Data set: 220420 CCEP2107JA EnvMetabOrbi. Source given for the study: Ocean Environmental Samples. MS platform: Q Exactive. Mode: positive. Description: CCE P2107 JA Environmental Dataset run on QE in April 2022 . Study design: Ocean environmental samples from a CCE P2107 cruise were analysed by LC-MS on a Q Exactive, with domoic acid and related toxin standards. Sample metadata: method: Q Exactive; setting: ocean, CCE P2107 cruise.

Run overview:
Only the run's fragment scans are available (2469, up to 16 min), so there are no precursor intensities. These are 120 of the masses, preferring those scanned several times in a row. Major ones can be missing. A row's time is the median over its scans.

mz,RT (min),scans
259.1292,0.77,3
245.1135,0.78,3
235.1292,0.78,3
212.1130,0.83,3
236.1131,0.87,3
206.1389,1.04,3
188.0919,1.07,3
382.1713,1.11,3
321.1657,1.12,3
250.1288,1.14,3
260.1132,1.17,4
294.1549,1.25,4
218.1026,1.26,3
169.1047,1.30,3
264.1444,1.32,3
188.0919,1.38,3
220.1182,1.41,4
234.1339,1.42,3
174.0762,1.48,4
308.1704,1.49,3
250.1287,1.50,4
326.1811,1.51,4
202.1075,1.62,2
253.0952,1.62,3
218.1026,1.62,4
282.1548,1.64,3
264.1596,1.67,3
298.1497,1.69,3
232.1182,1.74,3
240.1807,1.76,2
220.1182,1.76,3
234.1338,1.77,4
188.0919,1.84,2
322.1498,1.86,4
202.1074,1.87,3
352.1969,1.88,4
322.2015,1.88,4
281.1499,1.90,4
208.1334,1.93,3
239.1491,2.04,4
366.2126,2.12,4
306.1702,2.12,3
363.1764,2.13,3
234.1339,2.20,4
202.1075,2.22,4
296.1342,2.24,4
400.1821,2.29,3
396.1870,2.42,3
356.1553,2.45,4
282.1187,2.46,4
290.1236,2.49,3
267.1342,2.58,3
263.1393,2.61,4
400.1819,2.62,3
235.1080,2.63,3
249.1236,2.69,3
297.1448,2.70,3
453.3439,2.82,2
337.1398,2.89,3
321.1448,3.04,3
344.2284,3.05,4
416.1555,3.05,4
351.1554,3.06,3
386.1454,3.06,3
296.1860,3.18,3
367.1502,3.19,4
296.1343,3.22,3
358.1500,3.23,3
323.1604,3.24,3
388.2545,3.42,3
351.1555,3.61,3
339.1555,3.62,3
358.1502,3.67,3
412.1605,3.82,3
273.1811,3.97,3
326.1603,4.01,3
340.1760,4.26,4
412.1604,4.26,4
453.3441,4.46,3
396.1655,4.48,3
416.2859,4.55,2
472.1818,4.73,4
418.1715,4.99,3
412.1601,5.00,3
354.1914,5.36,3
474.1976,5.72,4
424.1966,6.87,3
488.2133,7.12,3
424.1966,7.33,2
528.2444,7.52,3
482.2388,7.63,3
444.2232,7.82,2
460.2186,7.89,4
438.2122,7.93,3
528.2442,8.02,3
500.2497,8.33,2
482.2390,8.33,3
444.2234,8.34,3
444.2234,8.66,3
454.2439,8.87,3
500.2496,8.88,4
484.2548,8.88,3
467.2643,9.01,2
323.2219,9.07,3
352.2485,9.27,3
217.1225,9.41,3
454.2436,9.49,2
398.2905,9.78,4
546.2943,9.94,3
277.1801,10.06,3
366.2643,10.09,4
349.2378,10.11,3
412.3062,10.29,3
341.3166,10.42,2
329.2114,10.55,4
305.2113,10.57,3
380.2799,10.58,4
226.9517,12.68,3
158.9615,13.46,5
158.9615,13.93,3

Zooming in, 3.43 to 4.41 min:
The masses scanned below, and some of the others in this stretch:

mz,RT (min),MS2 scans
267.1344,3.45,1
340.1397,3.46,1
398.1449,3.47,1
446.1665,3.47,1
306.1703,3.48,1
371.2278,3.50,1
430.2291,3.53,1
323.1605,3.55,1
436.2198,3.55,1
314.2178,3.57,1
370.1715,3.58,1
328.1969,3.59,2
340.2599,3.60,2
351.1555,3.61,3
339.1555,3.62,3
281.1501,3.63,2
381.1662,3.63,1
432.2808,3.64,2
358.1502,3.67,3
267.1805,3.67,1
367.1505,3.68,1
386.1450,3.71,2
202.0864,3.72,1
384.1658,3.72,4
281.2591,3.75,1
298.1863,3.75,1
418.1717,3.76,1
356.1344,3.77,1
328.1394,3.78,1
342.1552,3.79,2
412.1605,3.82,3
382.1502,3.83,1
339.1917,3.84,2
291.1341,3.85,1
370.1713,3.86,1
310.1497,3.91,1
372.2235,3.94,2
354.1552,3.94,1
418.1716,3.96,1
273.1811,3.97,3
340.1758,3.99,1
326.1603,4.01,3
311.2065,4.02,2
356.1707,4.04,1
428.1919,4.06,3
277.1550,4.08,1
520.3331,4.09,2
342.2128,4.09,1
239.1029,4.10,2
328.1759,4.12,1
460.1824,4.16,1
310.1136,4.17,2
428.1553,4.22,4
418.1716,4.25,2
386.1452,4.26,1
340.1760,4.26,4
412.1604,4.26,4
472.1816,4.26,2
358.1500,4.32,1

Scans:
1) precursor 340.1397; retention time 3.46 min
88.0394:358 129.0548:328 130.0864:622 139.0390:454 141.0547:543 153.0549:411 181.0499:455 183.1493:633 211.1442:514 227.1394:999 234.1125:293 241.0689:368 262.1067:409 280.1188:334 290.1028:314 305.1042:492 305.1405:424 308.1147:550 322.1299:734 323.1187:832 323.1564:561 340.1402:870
Tentative composition C16H22NO7+. Estimated probability 0.57.
Assigned peaks: m/z 340.1402 C16H22NO7+ (precursor) | m/z 290.1028 C15H16NO5+ | m/z 280.1188 C14H18NO5+ (C2H4O2 lost) | m/z 262.1067 C14H16NO4+ (C2H6O3 lost) | m/z 234.1125 C13H16NO3+ | m/z 181.0499 C9H9O4+ | m/z 153.0549 C8H9O3+ | m/z 141.0547 C7H9O3+ | m/z 139.0390 C7H7O3+ | m/z 130.0864 C6H12NO2+ | m/z 129.0548 C6H9O3+ | m/z 88.0394 C3H6NO2+

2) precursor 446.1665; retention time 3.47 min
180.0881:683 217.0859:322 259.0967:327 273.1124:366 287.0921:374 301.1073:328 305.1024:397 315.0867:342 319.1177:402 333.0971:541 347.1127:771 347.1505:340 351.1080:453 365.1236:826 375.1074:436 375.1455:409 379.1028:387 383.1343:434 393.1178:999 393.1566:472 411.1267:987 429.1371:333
Tentative composition C19H28NO11+. Estimated probability 0.69.
Assigned peaks: m/z 393.1178 C19H21O9+ (2 H2O + NH3 lost) | m/z 383.1343 C18H23O9+ (CH5NO2 lost) | m/z 379.1028 C18H19O9+ | m/z 375.1074 C19H19O8+ | m/z 365.1236 C18H21O8+ | m/z 351.1080 C17H19O8+ | m/z 347.1127 C18H19O7+ | m/z 333.0971 C17H17O7+ | m/z 319.1177 C17H19O6+ | m/z 315.0867 C17H15O6+ | m/z 305.1024 C16H17O6+ | m/z 301.1073 C17H17O5+ | m/z 287.0921 C16H15O5+ | m/z 273.1124 C16H17O4+ | m/z 217.0859 C13H13O3+

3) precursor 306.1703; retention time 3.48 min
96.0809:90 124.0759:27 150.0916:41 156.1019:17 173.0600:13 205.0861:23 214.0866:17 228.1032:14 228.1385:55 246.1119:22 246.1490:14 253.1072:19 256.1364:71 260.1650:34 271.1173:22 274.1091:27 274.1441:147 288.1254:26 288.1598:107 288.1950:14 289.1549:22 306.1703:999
Likely formula C17H23NO4 ([M+H]+, ion C17H24NO4+). Estimated probability 0.85.
Assigned peaks: m/z 306.1703 C17H24NO4+ (precursor) | m/z 288.1598 C17H22NO3+ (H2O lost) | m/z 274.1441 C16H20NO3+ (CH4O lost) | m/z 260.1650 C16H22NO2+ (CH2O2 lost) | m/z 246.1490 C15H20NO2+ (C2H4O2 lost) | m/z 246.1119 C14H16NO3+ (C3H8O lost) | m/z 228.1385 C15H18NO+ (C2H6O3 lost) | m/z 228.1032 C14H14NO2+ | m/z 205.0861 C12H13O3+ | m/z 173.0600 C11H9O2+ | m/z 156.1019 C8H14NO2+ | m/z 150.0916 C9H12NO+ | m/z 124.0759 C7H10NO+ | m/z 96.0809 C6H10N+

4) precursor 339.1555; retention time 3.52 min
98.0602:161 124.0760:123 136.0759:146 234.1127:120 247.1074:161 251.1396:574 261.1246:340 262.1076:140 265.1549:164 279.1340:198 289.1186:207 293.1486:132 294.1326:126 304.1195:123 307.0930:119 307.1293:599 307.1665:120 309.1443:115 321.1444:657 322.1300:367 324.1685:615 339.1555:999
Ion formula C16H23N2O6+; adduct and structure open. A better scan would help confirm this. Estimated probability 0.94.
Assigned peaks: m/z 339.1555 C16H23N2O6+ (precursor) | m/z 321.1444 C16H21N2O5+ (H2O lost) | m/z 309.1443 C15H21N2O5+ (CH2O lost) | m/z 307.1293 C15H19N2O5+ (CH4O lost) | m/z 289.1186 C15H17N2O4+ | m/z 279.1340 C14H19N2O4+ (C2H4O2 lost) | m/z 265.1549 C14H21N2O3+ (C2H2O3 lost) | m/z 262.1076 C14H16NO4+ (C2H7NO2 lost) | m/z 261.1246 C14H17N2O3+ (C2H6O3 lost) | m/z 251.1396 C13H19N2O3+ (C3H4O3 lost) | m/z 247.1074 C13H15N2O3+ (C3H8O3 lost) | m/z 234.1127 C13H16NO3+ | m/z 136.0759 C8H10NO+ | m/z 124.0760 C7H10NO+ | m/z 98.0602 C5H8NO+

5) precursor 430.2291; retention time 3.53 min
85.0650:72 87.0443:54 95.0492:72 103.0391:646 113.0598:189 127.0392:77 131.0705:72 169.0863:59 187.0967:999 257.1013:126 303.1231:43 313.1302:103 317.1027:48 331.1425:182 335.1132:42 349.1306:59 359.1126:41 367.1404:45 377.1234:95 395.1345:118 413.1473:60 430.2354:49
Candidate ion formulas, none certain: C17H36NO11+, score 0.26. Small ions: 169.0863 C9H13O3+, 131.0705 C6H11O3+, 127.0392 C6H7O3+, 113.0598 C6H9O2+, 103.0391 C4H7O3+, 95.0492 C6H7O+, 87.0443 C4H7O2+, 85.0650 C5H9O+.

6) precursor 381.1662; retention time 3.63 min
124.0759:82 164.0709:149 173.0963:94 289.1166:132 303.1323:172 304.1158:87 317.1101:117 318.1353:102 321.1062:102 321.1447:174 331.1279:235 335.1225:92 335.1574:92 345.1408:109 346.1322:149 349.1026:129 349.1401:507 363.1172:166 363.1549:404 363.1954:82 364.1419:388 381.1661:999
Precursor loses H2O to 363.1549, CH4O to 349.1401, C2H4O2 to 321.1447. Small ions: 124.0759 C7H10NO+.

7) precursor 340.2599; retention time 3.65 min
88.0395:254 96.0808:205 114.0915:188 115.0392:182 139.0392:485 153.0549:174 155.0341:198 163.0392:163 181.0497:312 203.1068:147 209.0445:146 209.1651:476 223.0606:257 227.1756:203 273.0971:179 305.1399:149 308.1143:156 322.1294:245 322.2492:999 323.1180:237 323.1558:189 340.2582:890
[M+H]+ of C18H33N3O3; best candidate, uncertain: O=C1CCCCCNC(=O)CCCCCNC(=O)CCCCCN1. A better scan would help confirm this. Estimated probability 0.63.
Assigned peaks: m/z 340.2582 C18H34N3O3+ (precursor) | m/z 322.2492 C18H32N3O2+ (H2O lost) | m/z 227.1756 C12H23N2O2+ | m/z 209.1651 C12H21N2O+ | m/z 163.0392 C9H7O3+ | m/z 153.0549 C8H9O3+ | m/z 139.0392 C7H7O3+ | m/z 115.0392 C5H7O3+ | m/z 114.0915 C6H12NO+ | m/z 96.0808 C6H10N+ | m/z 88.0395 C3H6NO2+
Possible structures (probability): 0.63 O=C1CCCCCNC(=O)CCCCCNC(=O)CCCCCN1 as [M+H]+ | 0.03 6-[6-(6-aminohexanoylamino)hexanoylamino]hexanoic acid, NCCCCCC(=O)NCCCCCC(=O)NCCCCCC(=O)O as [M+H-H2O]+ | 0.34 other

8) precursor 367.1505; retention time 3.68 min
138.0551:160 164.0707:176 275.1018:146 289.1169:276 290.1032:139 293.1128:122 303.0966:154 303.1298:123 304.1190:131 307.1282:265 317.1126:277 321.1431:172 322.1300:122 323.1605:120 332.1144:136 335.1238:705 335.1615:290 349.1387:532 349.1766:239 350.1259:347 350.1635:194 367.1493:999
Ion formula C17H23N2O7+; adduct and structure open.

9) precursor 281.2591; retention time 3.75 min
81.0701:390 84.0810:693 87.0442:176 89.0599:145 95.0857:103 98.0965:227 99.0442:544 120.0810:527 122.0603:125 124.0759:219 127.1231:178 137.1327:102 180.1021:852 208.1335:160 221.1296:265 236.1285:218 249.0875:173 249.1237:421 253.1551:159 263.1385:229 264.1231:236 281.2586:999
Ion formula C17H33N2O+; adduct and structure open. A better scan would help confirm this.

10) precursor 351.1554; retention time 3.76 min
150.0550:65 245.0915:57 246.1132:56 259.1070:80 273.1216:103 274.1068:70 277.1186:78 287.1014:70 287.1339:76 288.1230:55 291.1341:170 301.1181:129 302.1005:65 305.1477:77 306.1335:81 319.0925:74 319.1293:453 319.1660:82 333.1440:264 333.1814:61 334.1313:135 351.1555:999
Tentative composition C17H23N2O6+. The call may need more than this one scan. Estimated probability 0.77.
Assigned peaks: m/z 351.1555 C17H23N2O6+ (precursor) | m/z 333.1440 C17H21N2O5+ (H2O lost) | m/z 319.1293 C16H19N2O5+ (CH4O lost) | m/z 306.1335 C16H20NO5+ (CH3NO lost) | m/z 301.1181 C16H17N2O4+ | m/z 291.1341 C15H19N2O4+ (C2H4O2 lost) | m/z 288.1230 C16H18NO4+ (CH5NO2 lost) | m/z 277.1186 C14H17N2O4+ (C3H6O2 lost) | m/z 274.1068 C15H16NO4+ (C2H7NO2 lost) | m/z 273.1216 C12H19NO6+• | m/z 246.1132 C14H16NO3+ | m/z 245.0915 C13H13N2O3+ | m/z 150.0550 C8H8NO2+

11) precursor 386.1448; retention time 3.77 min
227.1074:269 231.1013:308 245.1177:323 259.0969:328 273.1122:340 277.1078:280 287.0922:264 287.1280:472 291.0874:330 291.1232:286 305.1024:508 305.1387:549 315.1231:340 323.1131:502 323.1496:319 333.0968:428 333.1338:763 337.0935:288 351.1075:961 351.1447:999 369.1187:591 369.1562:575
Ion formula C17H24NO9+; adduct and structure open. Estimated probability 1.00.
Assigned peaks: m/z 369.1187 C17H21O9+ (NH3 lost) | m/z 351.1075 C17H19O8+ (H2O + NH3 lost) | m/z 333.0968 C17H17O7+ (2 H2O + NH3 lost) | m/z 323.1131 C16H19O7+ (CH5NO2 lost) | m/z 305.1024 C16H17O6+ | m/z 291.1232 C16H19O5+ (CH5NO4 lost) | m/z 291.0874 C15H15O6+ | m/z 287.0922 C16H15O5+ | m/z 277.1078 C15H17O5+ | m/z 273.1122 C16H17O4+ | m/z 259.0969 C15H15O4+ | m/z 245.1177 C15H17O3+ | m/z 231.1013 C14H15O3+ | m/z 227.1074 C15H15O2+

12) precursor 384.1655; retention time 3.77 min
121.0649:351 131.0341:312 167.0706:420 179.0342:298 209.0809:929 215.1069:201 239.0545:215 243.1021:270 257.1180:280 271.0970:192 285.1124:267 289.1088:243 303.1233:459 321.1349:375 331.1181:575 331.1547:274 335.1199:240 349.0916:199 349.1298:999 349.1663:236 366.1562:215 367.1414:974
Ion formula C18H26NO8+; adduct and structure open. Estimated probability 1.00.
Assigned peaks: m/z 366.1562 C18H24NO7+ (H2O lost) | m/z 331.1181 C18H19O6+ (2 H2O + NH3 lost) | m/z 303.1233 C17H19O5+ | m/z 285.1124 C17H17O4+ | m/z 271.0970 C16H15O4+ | m/z 257.1180 C16H17O3+ | m/z 243.1021 C15H15O3+ | m/z 239.0545 C11H11O6+ | m/z 215.1069 C14H15O2+ | m/z 209.0809 C11H13O4+ | m/z 179.0342 C9H7O4+ | m/z 167.0706 C9H11O3+ | m/z 131.0341 C5H7O4+ | m/z 121.0649 C8H9O+

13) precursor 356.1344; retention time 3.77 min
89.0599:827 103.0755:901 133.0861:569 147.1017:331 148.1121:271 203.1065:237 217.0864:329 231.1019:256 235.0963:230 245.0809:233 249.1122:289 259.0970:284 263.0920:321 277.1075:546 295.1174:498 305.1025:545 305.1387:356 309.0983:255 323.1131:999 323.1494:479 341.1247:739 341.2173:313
Ion formula C16H22NO8+; adduct and structure open. A better scan would help confirm this. Estimated probability 0.92.
Assigned peaks: m/z 295.1174 C15H19O6+ (CH3NO2 lost) | m/z 277.1075 C15H17O5+ (CH5NO3 lost) | m/z 263.0920 C14H15O5+ (C2H7NO3 lost) | m/z 259.0970 C15H15O4+ | m/z 249.1122 C14H17O4+ | m/z 245.0809 C14H13O4+ | m/z 235.0963 C13H15O4+ | m/z 231.1019 C14H15O3+ | m/z 217.0864 C13H13O3+ | m/z 203.1065 C13H15O2+ | m/z 147.1017 C7H15O3+ | m/z 133.0861 C6H13O3+ | m/z 103.0755 C5H11O2+ | m/z 89.0599 C4H9O2+

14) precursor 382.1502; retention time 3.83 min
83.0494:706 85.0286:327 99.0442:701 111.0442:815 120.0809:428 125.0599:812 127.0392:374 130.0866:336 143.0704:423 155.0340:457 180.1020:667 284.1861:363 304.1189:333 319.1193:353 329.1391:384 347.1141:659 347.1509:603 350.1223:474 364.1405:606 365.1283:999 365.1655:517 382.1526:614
Ion formula C18H24NO8+; adduct and structure open. Estimated probability 0.97.
Assigned peaks: m/z 382.1526 C18H24NO8+ (precursor) | m/z 364.1405 C18H22NO7+ (H2O lost) | m/z 304.1189 C16H18NO5+ (C2H6O3 lost) | m/z 180.1020 C10H14NO2+ | m/z 155.0340 C7H7O4+ | m/z 143.0704 C7H11O3+ | m/z 130.0866 C6H12NO2+ | m/z 127.0392 C6H7O3+ | m/z 125.0599 C7H9O2+ | m/z 120.0809 C8H10N+ | m/z 111.0442 C6H7O2+ | m/z 99.0442 C5H7O2+ | m/z 85.0286 C4H5O2+ | m/z 83.0494 C5H7O+

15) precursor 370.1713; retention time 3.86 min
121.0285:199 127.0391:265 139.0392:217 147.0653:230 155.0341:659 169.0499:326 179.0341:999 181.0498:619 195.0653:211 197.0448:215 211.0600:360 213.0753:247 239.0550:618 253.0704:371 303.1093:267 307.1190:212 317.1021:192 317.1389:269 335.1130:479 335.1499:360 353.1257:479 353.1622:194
Likely formula C14H24O10 ([M+NH4]+, ion C14H28NO10+). Estimated probability 0.80.
Assigned peaks: m/z 253.0704 C12H13O6+ | m/z 239.0550 C11H11O6+ | m/z 197.0448 C9H9O5+ | m/z 195.0653 C10H11O4+ | m/z 181.0498 C9H9O4+ | m/z 179.0341 C9H7O4+ | m/z 169.0499 C8H9O4+ | m/z 155.0341 C7H7O4+ | m/z 147.0653 C6H11O4+ | m/z 139.0392 C7H7O3+ | m/z 127.0391 C6H7O3+ | m/z 121.0285 C7H5O2+

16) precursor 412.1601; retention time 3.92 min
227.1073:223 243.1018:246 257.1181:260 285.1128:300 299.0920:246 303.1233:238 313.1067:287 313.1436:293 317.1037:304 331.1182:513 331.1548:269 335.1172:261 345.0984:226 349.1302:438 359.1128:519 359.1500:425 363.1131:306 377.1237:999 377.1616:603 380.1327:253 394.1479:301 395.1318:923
Likely formula C19H22O9 ([M+NH4]+, ion C19H26NO9+). Estimated probability 0.87.
Assigned peaks: m/z 377.1237 C19H21O8+ (H2O + NH3 lost) | m/z 359.1128 C19H19O7+ (2 H2O + NH3 lost) | m/z 331.1182 C18H19O6+ | m/z 313.1067 C18H17O5+ | m/z 303.1233 C17H19O5+ | m/z 299.0920 C17H15O5+ | m/z 285.1128 C17H17O4+ | m/z 257.1181 C16H17O3+ | m/z 243.1018 C15H15O3+ | m/z 227.1073 C15H15O2+

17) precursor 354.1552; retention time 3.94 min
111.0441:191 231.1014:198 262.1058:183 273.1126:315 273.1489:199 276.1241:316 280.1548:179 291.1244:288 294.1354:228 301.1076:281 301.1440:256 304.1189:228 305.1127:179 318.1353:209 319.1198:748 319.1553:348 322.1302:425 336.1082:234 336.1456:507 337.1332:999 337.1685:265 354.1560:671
Ion formula C17H24NO7+; adduct and structure open.

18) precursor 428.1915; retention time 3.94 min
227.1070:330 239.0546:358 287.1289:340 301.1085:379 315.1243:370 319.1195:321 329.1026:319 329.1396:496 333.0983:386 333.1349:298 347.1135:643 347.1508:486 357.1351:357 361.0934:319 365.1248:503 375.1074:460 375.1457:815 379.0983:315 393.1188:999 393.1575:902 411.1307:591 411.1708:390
Likely formula C20H26O9 ([M+NH4]+, ion C20H30NO9+).

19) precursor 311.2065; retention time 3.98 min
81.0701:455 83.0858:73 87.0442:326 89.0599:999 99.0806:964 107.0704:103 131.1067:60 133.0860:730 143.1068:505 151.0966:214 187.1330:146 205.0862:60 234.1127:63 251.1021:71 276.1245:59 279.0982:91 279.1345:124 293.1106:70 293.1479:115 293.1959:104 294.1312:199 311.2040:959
Candidate ion formulas, none certain: C14H31O7+, score 0.79. The first would be C14H30O7 as [M+H]+. If C14H31O7+: peaks explained: 293.1959 C14H29O6+, 151.0966 C6H15O4+, 143.1068 C8H15O2+, 133.0860 C6H13O3+, 131.1067 C7H15O2+, 107.0704 C4H11O3+, 99.0806 C6H11O+, 89.0599 C4H9O2+, 87.0442 C4H7O2+, 83.0858 C6H11+, 81.0701 C6H9+. Precursor loses H2O to 293.1959.

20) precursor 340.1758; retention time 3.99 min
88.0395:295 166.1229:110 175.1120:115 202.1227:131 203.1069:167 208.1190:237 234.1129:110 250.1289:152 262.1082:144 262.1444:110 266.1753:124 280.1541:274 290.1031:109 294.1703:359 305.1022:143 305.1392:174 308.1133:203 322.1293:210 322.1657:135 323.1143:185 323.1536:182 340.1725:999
Candidate ion formulas, none certain: C17H26NO6+, score 0.88. The first would be C17H25NO6 as [M+H]+. If C17H26NO6+: assigned ions: 322.1657 C17H24NO5+, 305.1392 C17H21O5+, 294.1703 C16H24NO4+, 280.1541 C15H22NO4+, 266.1753 C15H24NO3+, 262.1444 C15H20NO3+, 262.1082 C14H16NO4+, 250.1289 C10H20NO6+, 234.1129 C13H16NO3+, 208.1190 C8H18NO5+, 203.1069 C13H15O2+, 202.1227 C13H16NO+, 175.1120 C12H15O+, 166.1229 C10H16NO+, 88.0395 C3H6NO2+. Precursor loses H2O to 322.1657, H2O + NH3 to 305.1392, CH2O2 to 294.1703, C2H4O2 to 280.1541.

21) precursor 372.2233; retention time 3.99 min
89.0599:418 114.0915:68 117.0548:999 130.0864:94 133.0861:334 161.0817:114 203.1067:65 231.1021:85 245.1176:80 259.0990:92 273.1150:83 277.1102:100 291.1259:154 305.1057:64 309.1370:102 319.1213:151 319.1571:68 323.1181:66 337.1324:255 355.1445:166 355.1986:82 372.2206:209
[M+NH4]+ of C15H30O9; a weak lead is COC(=O)COCCOCCOCCOCCOCCOCCO or something close to it. Estimated probability 0.51. Class: Carboxylic acids and derivatives.
Assigned peaks: m/z 372.2206 C15H34NO9+ (precursor) | m/z 203.1067 C13H15O2+ | m/z 161.0817 C7H13O4+ | m/z 133.0861 C6H13O3+ | m/z 117.0548 C5H9O3+ | m/z 89.0599 C4H9O2+
Possible structures for C15H30O9 [M+NH4]+ (probability): 0.17 COC(=O)COCCOCCOCCOCCOCCOCCO | 0.04 O=C(O)CCOCCOCCOCCOCCOCCOCCO | 0.79 other

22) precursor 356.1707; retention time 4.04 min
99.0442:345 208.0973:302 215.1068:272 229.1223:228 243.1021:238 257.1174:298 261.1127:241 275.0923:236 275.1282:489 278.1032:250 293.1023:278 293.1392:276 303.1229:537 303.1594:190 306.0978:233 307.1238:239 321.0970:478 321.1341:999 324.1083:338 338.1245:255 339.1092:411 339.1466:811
Precursor loses H2O + NH3 to 321.1341. Small ions: 99.0442 C5H7O2+.

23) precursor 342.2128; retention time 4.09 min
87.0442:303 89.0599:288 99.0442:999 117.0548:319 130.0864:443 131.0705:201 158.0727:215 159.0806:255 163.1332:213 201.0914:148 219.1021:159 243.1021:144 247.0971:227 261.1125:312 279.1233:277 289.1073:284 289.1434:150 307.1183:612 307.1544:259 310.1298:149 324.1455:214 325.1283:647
Ion formula C14H32NO8+; adduct and structure open. A better scan would help confirm this. Much of the strong signal is not assigned to this ion.

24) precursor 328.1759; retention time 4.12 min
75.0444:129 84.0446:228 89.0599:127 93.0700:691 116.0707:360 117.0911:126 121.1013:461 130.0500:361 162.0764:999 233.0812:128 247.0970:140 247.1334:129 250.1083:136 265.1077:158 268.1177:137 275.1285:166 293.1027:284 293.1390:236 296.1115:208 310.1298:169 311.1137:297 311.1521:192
Likely formula C16H25NO6 ([M+H]+, ion C16H26NO6+). Estimated probability 0.85.
Assigned peaks: m/z 293.1390 C16H21O5+ (H2O + NH3 lost) | m/z 275.1285 C16H19O4+ (2 H2O + NH3 lost) | m/z 268.1177 C13H18NO5+ (C3H8O lost) | m/z 265.1077 C14H17O5+ | m/z 250.1083 C13H16NO4+ | m/z 247.1334 C15H19O3+ | m/z 247.0970 C14H15O4+ | m/z 233.0812 C13H13O4+ | m/z 162.0764 C6H12NO4+ | m/z 130.0500 C5H8NO3+ | m/z 121.1013 C9H13+ | m/z 117.0911 C6H13O2+ | m/z 116.0707 C5H10NO2+ | m/z 93.0700 C7H9+ | m/z 89.0599 C4H9O2+ | m/z 84.0446 C4H6NO+ | m/z 75.0444 C3H7O2+
Possible structures for C16H25NO6 [M+H]+ (probability): 0.10 COC(=O)CCC(NCC=C(C)CCC=C(C)C(=O)O)C(=O)O (in silico) | 0.90 other

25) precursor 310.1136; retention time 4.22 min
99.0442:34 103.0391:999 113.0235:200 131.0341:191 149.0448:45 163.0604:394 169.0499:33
Likely formula C11H16O9 ([M+NH4]+, ion C11H20NO9+). Estimated probability 0.88.
Assigned peaks: m/z 163.0604 C6H11O5+ | m/z 149.0448 C5H9O5+ | m/z 131.0341 C5H7O4+ | m/z 113.0235 C5H5O3+ | m/z 103.0391 C4H7O3+

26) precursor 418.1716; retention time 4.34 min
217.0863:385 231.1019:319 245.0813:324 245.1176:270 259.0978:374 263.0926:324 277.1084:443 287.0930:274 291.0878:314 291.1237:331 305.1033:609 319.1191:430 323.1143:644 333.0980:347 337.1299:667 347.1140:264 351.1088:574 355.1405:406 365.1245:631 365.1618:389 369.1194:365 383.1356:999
Likely formula C18H24O10 ([M+NH4]+, ion C18H28NO10+).

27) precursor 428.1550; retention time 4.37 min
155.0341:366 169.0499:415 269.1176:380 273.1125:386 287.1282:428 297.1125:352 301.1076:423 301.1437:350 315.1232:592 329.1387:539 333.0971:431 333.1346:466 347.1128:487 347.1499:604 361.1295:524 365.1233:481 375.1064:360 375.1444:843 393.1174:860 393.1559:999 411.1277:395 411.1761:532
Likely formula C19H22O10 ([M+NH4]+, ion C19H26NO10+). Estimated probability 0.95.
Assigned peaks: m/z 393.1174 C19H21O9+ (H2O + NH3 lost) | m/z 365.1233 C18H21O8+ (CH5NO2 lost) | m/z 347.1128 C18H19O7+ | m/z 333.1346 C18H21O6+ (CH5NO4 lost) | m/z 333.0971 C17H17O7+ | m/z 315.1232 C18H19O5+ | m/z 301.1437 C18H21O4+ | m/z 301.1076 C17H17O5+ | m/z 297.1125 C18H17O4+ | m/z 287.1282 C17H19O4+ | m/z 273.1125 C16H17O4+ | m/z 269.1176 C17H17O3+ | m/z 169.0499 C8H9O4+ | m/z 155.0341 C7H7O4+

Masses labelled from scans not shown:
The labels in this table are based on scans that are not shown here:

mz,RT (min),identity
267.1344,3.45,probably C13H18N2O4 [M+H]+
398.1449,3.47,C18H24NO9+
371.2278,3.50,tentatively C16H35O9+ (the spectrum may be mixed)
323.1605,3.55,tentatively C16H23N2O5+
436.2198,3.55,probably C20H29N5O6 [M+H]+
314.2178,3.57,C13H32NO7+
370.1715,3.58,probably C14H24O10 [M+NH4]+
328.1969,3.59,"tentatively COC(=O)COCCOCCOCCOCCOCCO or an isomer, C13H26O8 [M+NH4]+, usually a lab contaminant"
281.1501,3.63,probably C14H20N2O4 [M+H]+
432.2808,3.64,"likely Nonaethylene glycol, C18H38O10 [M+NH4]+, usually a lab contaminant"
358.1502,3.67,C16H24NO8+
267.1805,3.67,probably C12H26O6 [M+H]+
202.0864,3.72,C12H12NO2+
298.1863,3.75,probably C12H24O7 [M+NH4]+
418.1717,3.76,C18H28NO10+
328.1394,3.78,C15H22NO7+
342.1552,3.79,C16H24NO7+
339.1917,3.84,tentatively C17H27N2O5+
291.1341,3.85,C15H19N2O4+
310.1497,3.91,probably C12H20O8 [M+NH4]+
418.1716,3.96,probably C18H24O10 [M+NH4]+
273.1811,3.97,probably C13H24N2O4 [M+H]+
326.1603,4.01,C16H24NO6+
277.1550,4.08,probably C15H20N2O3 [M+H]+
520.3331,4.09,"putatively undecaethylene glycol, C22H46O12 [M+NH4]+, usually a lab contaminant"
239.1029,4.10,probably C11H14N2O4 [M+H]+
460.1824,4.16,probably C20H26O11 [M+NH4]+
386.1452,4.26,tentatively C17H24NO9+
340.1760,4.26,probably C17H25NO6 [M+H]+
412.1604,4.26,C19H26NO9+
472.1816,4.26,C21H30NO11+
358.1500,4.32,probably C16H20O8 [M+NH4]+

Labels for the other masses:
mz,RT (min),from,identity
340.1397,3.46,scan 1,tentatively C16H22NO7+
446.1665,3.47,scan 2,tentatively C19H28NO11+
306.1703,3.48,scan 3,probably C17H23NO4 [M+H]+
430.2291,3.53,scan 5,unknown
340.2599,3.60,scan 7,"tentatively O=C1CCCCCNC(=O)CCCCCNC(=O)CCCCCN1, C18H33N3O3 [M+H]+, usually a lab contaminant"
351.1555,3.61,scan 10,tentatively C17H23N2O6+
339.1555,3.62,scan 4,probably C16H23N2O6+
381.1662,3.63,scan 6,unknown
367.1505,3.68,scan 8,probably C17H23N2O7+
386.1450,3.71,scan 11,C17H24NO9+
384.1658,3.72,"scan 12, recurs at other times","C18H26NO8+ (perhaps background, or a peak's tail)"
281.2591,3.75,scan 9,probably C17H33N2O+
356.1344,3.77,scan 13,probably C16H22NO8+
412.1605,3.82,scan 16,probably C19H22O9 [M+NH4]+
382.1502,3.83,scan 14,C18H24NO8+
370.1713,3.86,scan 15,probably C14H24O10 [M+NH4]+
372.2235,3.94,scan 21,"tentatively COC(=O)COCCOCCOCCOCCOCCOCCO or an isomer, C15H30O9 [M+NH4]+, usually a lab contaminant"
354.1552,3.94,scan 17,probably C17H24NO7+
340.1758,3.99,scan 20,unknown
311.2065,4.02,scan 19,unknown
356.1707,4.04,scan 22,unknown
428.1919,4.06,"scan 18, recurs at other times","probably C20H26O9 [M+NH4]+ (perhaps background, or a peak's tail)"
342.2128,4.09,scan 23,probably C14H32NO8+ (the spectrum may be mixed)
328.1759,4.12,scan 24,probably C16H25NO6 [M+H]+
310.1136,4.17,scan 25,probably C11H16O9 [M+NH4]+
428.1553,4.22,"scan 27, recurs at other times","probably C19H22O10 [M+NH4]+ (perhaps background, or a peak's tail)"
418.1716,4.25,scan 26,probably C18H24O10 [M+NH4]+